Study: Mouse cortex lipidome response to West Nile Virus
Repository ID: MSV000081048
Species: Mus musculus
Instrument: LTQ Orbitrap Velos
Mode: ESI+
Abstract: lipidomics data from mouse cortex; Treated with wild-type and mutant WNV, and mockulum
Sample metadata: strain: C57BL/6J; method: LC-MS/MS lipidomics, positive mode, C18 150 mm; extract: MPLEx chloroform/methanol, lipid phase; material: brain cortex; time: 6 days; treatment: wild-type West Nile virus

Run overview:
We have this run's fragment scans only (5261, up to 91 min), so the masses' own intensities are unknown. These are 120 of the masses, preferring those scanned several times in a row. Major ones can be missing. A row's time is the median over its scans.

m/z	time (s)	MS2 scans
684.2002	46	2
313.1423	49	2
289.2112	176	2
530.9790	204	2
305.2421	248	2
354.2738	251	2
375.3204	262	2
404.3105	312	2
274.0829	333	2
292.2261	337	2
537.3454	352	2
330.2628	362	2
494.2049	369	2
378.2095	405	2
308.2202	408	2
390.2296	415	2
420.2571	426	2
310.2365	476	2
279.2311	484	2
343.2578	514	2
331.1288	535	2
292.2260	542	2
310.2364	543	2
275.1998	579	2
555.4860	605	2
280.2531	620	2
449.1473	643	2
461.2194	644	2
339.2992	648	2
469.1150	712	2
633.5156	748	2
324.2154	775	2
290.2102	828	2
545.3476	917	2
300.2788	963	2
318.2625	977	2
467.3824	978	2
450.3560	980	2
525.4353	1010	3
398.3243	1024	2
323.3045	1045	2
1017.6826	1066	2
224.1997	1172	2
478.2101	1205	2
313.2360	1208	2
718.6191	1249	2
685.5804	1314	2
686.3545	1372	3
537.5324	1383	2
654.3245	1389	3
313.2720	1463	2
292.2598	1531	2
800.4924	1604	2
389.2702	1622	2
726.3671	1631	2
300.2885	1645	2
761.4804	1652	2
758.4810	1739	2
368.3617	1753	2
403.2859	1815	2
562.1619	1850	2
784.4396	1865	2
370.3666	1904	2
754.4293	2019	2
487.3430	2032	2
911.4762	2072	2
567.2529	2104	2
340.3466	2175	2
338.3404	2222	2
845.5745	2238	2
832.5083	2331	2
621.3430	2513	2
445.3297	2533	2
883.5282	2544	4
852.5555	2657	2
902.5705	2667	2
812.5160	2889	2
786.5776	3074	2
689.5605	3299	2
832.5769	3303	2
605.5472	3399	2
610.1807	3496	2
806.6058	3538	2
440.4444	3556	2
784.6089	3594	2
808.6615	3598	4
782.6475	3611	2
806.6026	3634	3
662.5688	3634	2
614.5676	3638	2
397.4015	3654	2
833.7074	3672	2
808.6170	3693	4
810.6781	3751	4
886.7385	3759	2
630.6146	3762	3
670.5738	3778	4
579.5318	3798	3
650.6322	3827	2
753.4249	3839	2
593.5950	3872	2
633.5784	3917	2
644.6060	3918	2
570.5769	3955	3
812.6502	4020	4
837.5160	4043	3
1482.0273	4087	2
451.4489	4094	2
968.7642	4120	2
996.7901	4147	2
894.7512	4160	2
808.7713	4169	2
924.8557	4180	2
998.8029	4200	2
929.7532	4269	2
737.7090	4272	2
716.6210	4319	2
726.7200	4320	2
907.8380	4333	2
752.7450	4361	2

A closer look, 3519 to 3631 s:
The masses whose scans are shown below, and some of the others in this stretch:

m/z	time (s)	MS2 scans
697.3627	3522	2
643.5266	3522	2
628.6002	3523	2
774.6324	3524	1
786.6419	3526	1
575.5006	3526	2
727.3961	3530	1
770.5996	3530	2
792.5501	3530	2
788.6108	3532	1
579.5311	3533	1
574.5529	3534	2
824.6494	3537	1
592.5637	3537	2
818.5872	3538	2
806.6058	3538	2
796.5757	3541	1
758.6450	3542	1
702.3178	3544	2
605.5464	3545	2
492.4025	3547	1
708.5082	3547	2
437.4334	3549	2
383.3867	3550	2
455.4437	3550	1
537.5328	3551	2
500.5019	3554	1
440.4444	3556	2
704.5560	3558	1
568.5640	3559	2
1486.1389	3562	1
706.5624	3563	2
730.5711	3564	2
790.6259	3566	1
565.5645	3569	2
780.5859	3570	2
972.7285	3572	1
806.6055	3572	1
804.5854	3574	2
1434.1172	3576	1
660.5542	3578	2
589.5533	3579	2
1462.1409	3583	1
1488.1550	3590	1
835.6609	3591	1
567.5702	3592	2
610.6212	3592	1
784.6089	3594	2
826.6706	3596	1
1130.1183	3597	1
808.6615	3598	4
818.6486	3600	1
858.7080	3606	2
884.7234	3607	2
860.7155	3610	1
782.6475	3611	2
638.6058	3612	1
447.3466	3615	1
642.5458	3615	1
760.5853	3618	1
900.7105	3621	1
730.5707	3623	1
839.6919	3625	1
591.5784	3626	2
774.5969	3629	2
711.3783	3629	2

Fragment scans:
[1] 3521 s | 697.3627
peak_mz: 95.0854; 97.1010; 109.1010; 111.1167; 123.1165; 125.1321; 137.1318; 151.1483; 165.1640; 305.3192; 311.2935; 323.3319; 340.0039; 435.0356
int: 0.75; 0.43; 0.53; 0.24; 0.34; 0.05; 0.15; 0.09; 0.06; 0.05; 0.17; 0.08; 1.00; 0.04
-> Fragments with one fitting formula: 165.1640 C12H21+, 151.1483 C11H19+, 137.1318 C10H17+, 125.1321 C9H17+, 123.1165 C9H15+, 111.1167 C8H15+, 109.1010 C8H13+, 97.1010 C7H13+, 95.0854 C7H11+.

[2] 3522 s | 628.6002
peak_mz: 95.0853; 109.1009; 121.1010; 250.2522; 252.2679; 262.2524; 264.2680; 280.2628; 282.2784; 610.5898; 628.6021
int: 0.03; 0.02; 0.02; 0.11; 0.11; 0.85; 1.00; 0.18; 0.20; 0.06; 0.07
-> Level 3: Cer 42:3;O2 | C42H79NO3 | [M+H-H2O]+.
Peak formulas, by exact mass: m/z 628.6021 precursor; m/z 610.5898 C42H76NO+ loss of H2O; m/z 282.2784 C18H36NO+; m/z 280.2628 C18H34NO+; m/z 264.2680 C18H34N+; m/z 262.2524 C18H32N+; m/z 252.2679 C17H34N+; m/z 250.2522 C17H32N+

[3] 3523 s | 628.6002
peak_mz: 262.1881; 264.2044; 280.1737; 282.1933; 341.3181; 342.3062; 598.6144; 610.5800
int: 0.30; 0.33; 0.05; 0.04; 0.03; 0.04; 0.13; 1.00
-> Composition C42H78NO2+; not identified further. This scan alone may not settle the call. Much of the strong signal is not assigned to this ion.

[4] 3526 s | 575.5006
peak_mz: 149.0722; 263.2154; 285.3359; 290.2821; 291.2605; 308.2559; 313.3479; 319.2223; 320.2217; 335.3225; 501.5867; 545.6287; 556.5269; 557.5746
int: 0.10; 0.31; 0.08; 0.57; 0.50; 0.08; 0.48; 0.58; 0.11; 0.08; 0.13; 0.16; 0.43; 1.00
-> Composition C37H67O4+; not identified further. This scan alone may not settle the call. Much of the strong signal is not assigned to this ion.

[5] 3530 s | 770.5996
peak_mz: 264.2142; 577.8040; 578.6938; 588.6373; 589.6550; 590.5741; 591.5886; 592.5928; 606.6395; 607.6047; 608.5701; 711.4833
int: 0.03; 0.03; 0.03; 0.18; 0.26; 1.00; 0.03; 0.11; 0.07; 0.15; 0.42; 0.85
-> Tentative composition C42H86NNaO7P+. (p = 0.79) Likely class: Glycerophospholipids. This scan alone may not settle the call.

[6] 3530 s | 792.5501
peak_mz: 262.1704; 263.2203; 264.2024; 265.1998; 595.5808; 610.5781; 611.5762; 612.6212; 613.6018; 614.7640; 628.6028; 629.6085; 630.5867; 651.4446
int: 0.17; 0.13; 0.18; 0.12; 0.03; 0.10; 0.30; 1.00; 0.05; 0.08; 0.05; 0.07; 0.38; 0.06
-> Tentative composition C45H79NO8P+.

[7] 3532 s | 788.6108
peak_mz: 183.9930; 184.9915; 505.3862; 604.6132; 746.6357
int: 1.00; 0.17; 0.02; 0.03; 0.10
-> Tentative composition C44H87NO8P+. This scan alone may not settle the call.

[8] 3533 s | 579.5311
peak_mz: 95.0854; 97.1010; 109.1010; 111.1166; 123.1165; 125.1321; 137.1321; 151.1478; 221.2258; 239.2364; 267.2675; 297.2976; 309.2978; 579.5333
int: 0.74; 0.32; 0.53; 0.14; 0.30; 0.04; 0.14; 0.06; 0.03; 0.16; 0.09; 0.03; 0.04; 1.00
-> Tentative composition C37H71O4+.
Peak formulas, by exact mass: m/z 579.5333 precursor; m/z 267.2675 C18H35O+; m/z 239.2364 C16H31O+; m/z 221.2258 C16H29+; m/z 151.1478 C11H19+; m/z 137.1321 C10H17+; m/z 125.1321 C9H17+; m/z 123.1165 C9H15+; m/z 111.1166 C8H15+; m/z 109.1010 C8H13+; m/z 97.1010 C7H13+; m/z 95.0854 C7H11+

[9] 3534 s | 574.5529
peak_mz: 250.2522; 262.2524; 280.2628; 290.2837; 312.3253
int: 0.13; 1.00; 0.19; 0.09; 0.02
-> Composition C38H72NO2+; not identified further. (p = 1.00). Likely class: Fatty Acyls.
Peak formulas, by exact mass: m/z 290.2837 C20H36N+; m/z 280.2628 C18H34NO+; m/z 262.2524 C18H32N+; m/z 250.2522 C17H32N+

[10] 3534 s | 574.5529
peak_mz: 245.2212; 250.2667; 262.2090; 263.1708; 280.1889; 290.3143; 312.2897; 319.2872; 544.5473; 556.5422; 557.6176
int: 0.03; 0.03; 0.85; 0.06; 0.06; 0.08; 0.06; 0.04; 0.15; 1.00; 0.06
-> Composition C38H72NO2+; not identified further. This scan alone may not settle the call.

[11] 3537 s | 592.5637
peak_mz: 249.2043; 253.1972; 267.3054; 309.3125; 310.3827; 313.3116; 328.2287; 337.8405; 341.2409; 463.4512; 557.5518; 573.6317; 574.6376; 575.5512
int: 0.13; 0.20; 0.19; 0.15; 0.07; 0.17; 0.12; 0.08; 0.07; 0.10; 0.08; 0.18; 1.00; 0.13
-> Composition C38H74NO3+; not identified further. This scan alone may not settle the call.

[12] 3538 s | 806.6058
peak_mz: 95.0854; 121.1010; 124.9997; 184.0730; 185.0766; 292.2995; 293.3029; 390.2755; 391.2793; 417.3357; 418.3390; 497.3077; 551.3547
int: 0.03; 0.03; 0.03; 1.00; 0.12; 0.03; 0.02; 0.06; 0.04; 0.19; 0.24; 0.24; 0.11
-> Tentative composition C47H85NO7P+. This scan alone may not settle the call. (p = 0.79).
Peak formulas, by exact mass: m/z 417.3357 C27H45O3+; m/z 390.2755 C20H41NO4P+; m/z 184.0730 C5H15NO4P+

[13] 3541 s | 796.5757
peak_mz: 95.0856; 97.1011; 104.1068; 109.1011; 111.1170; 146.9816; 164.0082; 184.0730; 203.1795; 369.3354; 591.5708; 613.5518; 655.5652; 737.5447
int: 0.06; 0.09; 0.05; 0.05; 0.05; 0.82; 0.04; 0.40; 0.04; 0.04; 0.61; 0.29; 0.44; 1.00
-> Fragments with one fitting formula: 111.1170 C8H15+, 104.1068 C5H14NO+, 97.1011 C7H13+, 95.0856 C7H11+.

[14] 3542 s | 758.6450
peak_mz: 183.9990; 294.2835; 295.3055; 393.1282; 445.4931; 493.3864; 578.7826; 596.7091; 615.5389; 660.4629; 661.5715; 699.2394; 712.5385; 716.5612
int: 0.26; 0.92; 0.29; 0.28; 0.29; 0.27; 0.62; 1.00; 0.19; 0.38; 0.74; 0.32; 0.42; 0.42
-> Composition C44H88NO8+; not identified further. This scan alone may not settle the call.

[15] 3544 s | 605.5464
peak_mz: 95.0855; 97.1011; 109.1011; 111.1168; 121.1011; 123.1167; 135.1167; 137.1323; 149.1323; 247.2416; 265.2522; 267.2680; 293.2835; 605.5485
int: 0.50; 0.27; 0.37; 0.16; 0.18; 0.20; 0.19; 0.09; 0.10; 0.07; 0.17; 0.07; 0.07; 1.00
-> Composition C39H73O4+; not identified further. (p = 0.96).
Peak formulas, by exact mass: m/z 605.5485 precursor; m/z 293.2835 C20H37O+; m/z 267.2680 C18H35O+; m/z 265.2522 C18H33O+; m/z 247.2416 C18H31+; m/z 149.1323 C11H17+; m/z 137.1323 C10H17+; m/z 135.1167 C10H15+; m/z 123.1167 C9H15+; m/z 121.1011 C9H13+; m/z 111.1168 C8H15+; m/z 109.1011 C8H13+; m/z 97.1011 C7H13+; m/z 95.0855 C7H11+

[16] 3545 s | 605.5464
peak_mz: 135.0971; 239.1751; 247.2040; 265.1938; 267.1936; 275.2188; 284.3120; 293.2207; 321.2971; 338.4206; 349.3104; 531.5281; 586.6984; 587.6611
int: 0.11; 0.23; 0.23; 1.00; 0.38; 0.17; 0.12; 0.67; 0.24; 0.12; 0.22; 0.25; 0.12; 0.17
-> Composition C39H73O4+; not identified further. This scan alone may not settle the call.

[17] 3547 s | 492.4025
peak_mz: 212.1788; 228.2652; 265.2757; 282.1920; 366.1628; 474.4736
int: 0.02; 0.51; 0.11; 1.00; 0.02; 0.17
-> Tentative composition C30H54NO4+. This scan alone may not settle the call. Much of the strong signal is not assigned to this ion.

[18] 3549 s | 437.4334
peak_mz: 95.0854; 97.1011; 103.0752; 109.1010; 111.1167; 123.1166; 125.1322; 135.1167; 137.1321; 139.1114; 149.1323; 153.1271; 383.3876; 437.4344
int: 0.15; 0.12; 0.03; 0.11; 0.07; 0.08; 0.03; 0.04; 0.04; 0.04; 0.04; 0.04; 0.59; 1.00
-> Tentative composition C29H57O2+. This ion alone may not settle the call. (p = 0.63).
Peak formulas, by exact mass: m/z 437.4344 precursor; m/z 383.3876 C25H51O2+ loss of C4H6; m/z 153.1271 C10H17O+; m/z 149.1323 C11H17+; m/z 139.1114 C9H15O+; m/z 137.1321 C10H17+; m/z 135.1167 C10H15+; m/z 125.1322 C9H17+; m/z 123.1166 C9H15+; m/z 111.1167 C8H15+; m/z 109.1010 C8H13+; m/z 103.0752 C5H11O2+; m/z 97.1011 C7H13+; m/z 95.0854 C7H11+

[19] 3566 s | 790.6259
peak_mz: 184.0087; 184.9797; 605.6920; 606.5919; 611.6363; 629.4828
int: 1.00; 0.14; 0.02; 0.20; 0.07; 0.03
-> Tentative composition C44H89NO8P+.

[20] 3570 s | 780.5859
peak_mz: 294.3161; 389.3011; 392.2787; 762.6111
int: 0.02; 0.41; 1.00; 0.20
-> Composition C45H83NO7P+; not identified further. (p = 0.92). Likely class: Glycerophospholipids.
Peak formulas, by exact mass: m/z 392.2787 C23H38NO4+

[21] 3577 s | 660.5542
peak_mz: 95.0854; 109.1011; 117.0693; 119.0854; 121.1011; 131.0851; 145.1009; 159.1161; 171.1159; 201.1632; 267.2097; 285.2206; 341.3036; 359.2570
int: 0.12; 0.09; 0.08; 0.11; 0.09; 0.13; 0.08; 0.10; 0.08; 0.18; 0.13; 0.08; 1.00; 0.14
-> Likely formula C41H70O5 ([M+NH4]+, ion C41H74NO5+). (p = 0.97).
Peak formulas, by exact mass: m/z 359.2570 C23H35O3+; m/z 341.3036 C21H41O3+; m/z 285.2206 C20H29O+; m/z 267.2097 C20H27+; m/z 201.1632 C15H21+; m/z 171.1159 C13H15+; m/z 159.1161 C12H15+; m/z 145.1009 C11H13+; m/z 131.0851 C10H11+; m/z 121.1011 C9H13+; m/z 119.0854 C9H11+; m/z 117.0693 C9H9+; m/z 109.1011 C8H13+; m/z 95.0854 C7H11+

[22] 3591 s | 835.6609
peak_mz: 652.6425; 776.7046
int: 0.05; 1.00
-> Tentative composition C47H93N2NaO6P+. This ion alone may not settle the call.

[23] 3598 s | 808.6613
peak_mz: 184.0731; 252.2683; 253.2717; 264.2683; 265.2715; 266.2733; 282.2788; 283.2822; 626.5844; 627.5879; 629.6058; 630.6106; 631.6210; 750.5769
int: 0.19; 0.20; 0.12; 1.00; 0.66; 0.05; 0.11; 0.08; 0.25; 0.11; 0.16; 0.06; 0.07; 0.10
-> Fragments are those of a hexosylceramide. Mass fits HexCer 18:1;O2/24:2, C48H89NO8, as [M+H]+.
Peak formulas, by exact mass: m/z 629.6058 C39H81O5+ loss of C9H9NO3; m/z 626.5844 C42H76NO2+ loss of C6H14O6; m/z 282.2788 C18H36NO+; m/z 264.2683 C18H34N+; m/z 252.2683 C17H34N+

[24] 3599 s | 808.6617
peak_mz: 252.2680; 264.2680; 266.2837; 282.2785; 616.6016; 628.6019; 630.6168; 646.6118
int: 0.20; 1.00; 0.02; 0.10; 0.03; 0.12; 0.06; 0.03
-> Lipid: HexCer 18:1;O2/24:2 (C48H89NO8, [M+H]+).
Peak formulas, by exact mass: m/z 630.6168 C42H80NO2+ loss of C6H10O6; m/z 628.6019 C42H78NO2+ loss of C6H12O6; m/z 282.2785 C18H36NO+; m/z 264.2680 C18H34N+; m/z 252.2680 C17H34N+

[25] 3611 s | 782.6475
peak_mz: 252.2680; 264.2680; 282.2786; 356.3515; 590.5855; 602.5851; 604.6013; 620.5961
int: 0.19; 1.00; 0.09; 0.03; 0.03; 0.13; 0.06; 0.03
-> hexosylceramide; HexCer 18:1;O2/22:1; C46H87NO8; [M+H]+. Double-bond positions are not determined.
Peak formulas, by exact mass: m/z 604.6013 C40H78NO2+ loss of C6H10O6; m/z 602.5851 C40H76NO2+ loss of C6H12O6; m/z 282.2786 C18H36NO+; m/z 264.2680 C18H34N+; m/z 252.2680 C17H34N+

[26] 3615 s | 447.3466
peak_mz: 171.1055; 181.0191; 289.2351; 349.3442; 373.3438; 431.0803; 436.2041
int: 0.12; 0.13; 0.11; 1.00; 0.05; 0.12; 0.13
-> Tentative formulas, best first: C28H47O4+ 0.18.

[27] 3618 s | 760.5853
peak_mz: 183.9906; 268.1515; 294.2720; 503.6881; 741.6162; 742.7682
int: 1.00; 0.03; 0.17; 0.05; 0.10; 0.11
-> Tentative composition C42H83NO8P+. This scan alone may not settle the call.

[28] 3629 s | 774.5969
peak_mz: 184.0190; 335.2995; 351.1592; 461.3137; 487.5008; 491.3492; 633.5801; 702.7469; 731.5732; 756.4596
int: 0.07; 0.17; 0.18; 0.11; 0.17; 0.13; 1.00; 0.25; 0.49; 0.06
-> Level 3: PE 38:1 | C43H84NO8P | [M+H]+.
Peak formulas, by exact mass: m/z 633.5801 C41H77O4+ loss of C2H8NO4P; m/z 491.3492 C26H52O6P+

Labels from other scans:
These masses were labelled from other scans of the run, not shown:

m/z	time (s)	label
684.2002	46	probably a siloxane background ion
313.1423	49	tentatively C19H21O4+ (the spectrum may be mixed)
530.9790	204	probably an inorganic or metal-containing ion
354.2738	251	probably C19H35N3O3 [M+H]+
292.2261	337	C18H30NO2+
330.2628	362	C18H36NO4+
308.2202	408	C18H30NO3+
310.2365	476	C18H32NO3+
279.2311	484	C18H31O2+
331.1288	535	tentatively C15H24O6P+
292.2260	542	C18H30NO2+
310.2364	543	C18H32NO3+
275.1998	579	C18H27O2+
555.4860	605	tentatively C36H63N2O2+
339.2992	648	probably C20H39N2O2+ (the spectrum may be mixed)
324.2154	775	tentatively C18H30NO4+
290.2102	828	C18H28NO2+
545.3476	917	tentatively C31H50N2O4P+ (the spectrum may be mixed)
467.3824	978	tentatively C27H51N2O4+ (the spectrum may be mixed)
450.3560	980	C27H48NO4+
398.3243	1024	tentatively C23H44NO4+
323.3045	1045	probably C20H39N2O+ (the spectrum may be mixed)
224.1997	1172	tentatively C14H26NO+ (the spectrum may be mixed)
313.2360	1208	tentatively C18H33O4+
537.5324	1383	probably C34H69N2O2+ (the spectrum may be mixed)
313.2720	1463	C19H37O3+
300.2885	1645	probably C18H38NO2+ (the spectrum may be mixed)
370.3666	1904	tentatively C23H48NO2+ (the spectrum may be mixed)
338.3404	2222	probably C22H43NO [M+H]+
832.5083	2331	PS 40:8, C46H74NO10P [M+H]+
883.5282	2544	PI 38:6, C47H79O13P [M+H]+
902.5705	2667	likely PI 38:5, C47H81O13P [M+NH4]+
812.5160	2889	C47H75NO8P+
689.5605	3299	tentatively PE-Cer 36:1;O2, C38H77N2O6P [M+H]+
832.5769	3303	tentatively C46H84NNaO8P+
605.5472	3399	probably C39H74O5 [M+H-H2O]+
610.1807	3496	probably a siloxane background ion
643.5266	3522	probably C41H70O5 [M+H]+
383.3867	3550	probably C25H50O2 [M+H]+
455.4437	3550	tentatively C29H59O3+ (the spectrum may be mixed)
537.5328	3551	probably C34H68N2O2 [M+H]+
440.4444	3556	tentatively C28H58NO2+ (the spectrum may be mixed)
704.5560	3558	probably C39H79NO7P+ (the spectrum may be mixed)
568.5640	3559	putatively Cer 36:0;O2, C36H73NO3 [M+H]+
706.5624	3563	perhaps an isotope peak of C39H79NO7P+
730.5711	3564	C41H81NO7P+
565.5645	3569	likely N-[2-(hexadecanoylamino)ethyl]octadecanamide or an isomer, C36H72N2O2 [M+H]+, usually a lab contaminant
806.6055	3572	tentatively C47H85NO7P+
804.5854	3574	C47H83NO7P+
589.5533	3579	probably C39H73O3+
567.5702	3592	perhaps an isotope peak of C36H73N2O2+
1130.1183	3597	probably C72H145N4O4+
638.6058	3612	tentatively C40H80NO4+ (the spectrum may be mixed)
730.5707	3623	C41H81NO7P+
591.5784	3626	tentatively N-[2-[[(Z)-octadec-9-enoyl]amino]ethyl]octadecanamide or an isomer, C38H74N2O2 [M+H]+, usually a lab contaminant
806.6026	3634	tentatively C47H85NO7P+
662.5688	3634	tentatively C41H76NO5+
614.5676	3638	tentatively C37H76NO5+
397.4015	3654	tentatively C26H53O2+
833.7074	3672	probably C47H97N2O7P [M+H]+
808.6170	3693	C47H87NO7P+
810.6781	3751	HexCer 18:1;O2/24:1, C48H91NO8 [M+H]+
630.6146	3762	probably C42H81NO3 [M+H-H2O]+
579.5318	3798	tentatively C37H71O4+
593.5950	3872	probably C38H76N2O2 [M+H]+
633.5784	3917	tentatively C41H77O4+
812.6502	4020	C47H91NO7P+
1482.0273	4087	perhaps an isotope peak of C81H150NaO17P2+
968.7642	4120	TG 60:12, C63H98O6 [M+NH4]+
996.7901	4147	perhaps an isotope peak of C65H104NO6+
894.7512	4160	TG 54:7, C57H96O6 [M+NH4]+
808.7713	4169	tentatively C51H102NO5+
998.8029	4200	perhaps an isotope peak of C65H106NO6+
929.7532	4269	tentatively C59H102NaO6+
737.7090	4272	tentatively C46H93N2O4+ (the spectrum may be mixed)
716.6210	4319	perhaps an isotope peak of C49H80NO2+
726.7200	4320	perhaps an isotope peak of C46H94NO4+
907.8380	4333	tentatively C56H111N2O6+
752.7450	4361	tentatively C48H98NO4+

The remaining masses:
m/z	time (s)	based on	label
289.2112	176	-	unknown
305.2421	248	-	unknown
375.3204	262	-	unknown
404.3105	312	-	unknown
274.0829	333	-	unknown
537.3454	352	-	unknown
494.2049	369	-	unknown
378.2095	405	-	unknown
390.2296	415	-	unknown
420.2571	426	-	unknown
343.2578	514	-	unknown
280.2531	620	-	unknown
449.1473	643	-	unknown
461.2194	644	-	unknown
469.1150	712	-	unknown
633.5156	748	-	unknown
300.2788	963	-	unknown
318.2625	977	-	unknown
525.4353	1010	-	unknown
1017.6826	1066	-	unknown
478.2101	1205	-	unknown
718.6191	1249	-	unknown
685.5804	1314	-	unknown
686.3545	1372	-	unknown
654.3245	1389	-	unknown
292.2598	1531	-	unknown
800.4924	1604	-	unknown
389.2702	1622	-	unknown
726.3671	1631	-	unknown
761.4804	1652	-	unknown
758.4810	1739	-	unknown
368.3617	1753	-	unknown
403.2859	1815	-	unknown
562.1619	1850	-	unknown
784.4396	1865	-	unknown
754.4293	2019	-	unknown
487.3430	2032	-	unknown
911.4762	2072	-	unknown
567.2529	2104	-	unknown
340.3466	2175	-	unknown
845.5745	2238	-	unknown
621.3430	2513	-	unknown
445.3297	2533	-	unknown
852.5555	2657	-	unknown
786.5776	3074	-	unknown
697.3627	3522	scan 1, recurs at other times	unknown (perhaps background, or a peak's tail)
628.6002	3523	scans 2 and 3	Cer 42:3;O2, C42H79NO3 [M+H-H2O]+
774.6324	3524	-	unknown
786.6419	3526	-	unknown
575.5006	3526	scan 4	probably C37H67O4+ (the spectrum may be mixed)
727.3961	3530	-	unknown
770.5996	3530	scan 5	tentatively C42H86NNaO7P+
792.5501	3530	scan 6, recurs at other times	tentatively C45H79NO8P+ (perhaps background, or a peak's tail)
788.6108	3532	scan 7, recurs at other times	tentatively C44H87NO8P+ (perhaps background, or a peak's tail)
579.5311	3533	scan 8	tentatively C37H71O4+
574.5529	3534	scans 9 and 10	C38H72NO2+
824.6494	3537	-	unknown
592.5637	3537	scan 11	probably C38H74NO3+
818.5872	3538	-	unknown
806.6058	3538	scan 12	tentatively C47H85NO7P+
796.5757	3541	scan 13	unknown
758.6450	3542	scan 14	probably C44H88NO8+
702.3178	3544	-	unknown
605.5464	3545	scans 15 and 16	C39H73O4+
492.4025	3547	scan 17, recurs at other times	tentatively C30H54NO4+ (the spectrum may be mixed) (perhaps background, or a peak's tail)
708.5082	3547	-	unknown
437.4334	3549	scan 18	tentatively C29H57O2+
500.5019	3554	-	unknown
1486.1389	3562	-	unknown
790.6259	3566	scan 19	tentatively C44H89NO8P+
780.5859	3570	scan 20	C45H83NO7P+
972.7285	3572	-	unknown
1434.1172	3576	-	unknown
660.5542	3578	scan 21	probably C41H70O5 [M+NH4]+
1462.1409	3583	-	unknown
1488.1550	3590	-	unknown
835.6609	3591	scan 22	tentatively C47H93N2NaO6P+
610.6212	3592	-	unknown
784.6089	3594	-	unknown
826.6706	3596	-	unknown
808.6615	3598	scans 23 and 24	HexCer 18:1;O2/24:2, C48H89NO8 [M+H]+
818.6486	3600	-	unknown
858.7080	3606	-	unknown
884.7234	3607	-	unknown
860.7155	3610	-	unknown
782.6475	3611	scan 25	HexCer 18:1;O2/22:1, C46H87NO8 [M+H]+
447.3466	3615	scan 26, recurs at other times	unknown (perhaps background, or a peak's tail)
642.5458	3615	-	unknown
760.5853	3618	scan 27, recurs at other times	tentatively C42H83NO8P+ (perhaps background, or a peak's tail)
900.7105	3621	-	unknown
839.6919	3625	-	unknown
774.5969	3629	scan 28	PE 38:1, C43H84NO8P [M+H]+
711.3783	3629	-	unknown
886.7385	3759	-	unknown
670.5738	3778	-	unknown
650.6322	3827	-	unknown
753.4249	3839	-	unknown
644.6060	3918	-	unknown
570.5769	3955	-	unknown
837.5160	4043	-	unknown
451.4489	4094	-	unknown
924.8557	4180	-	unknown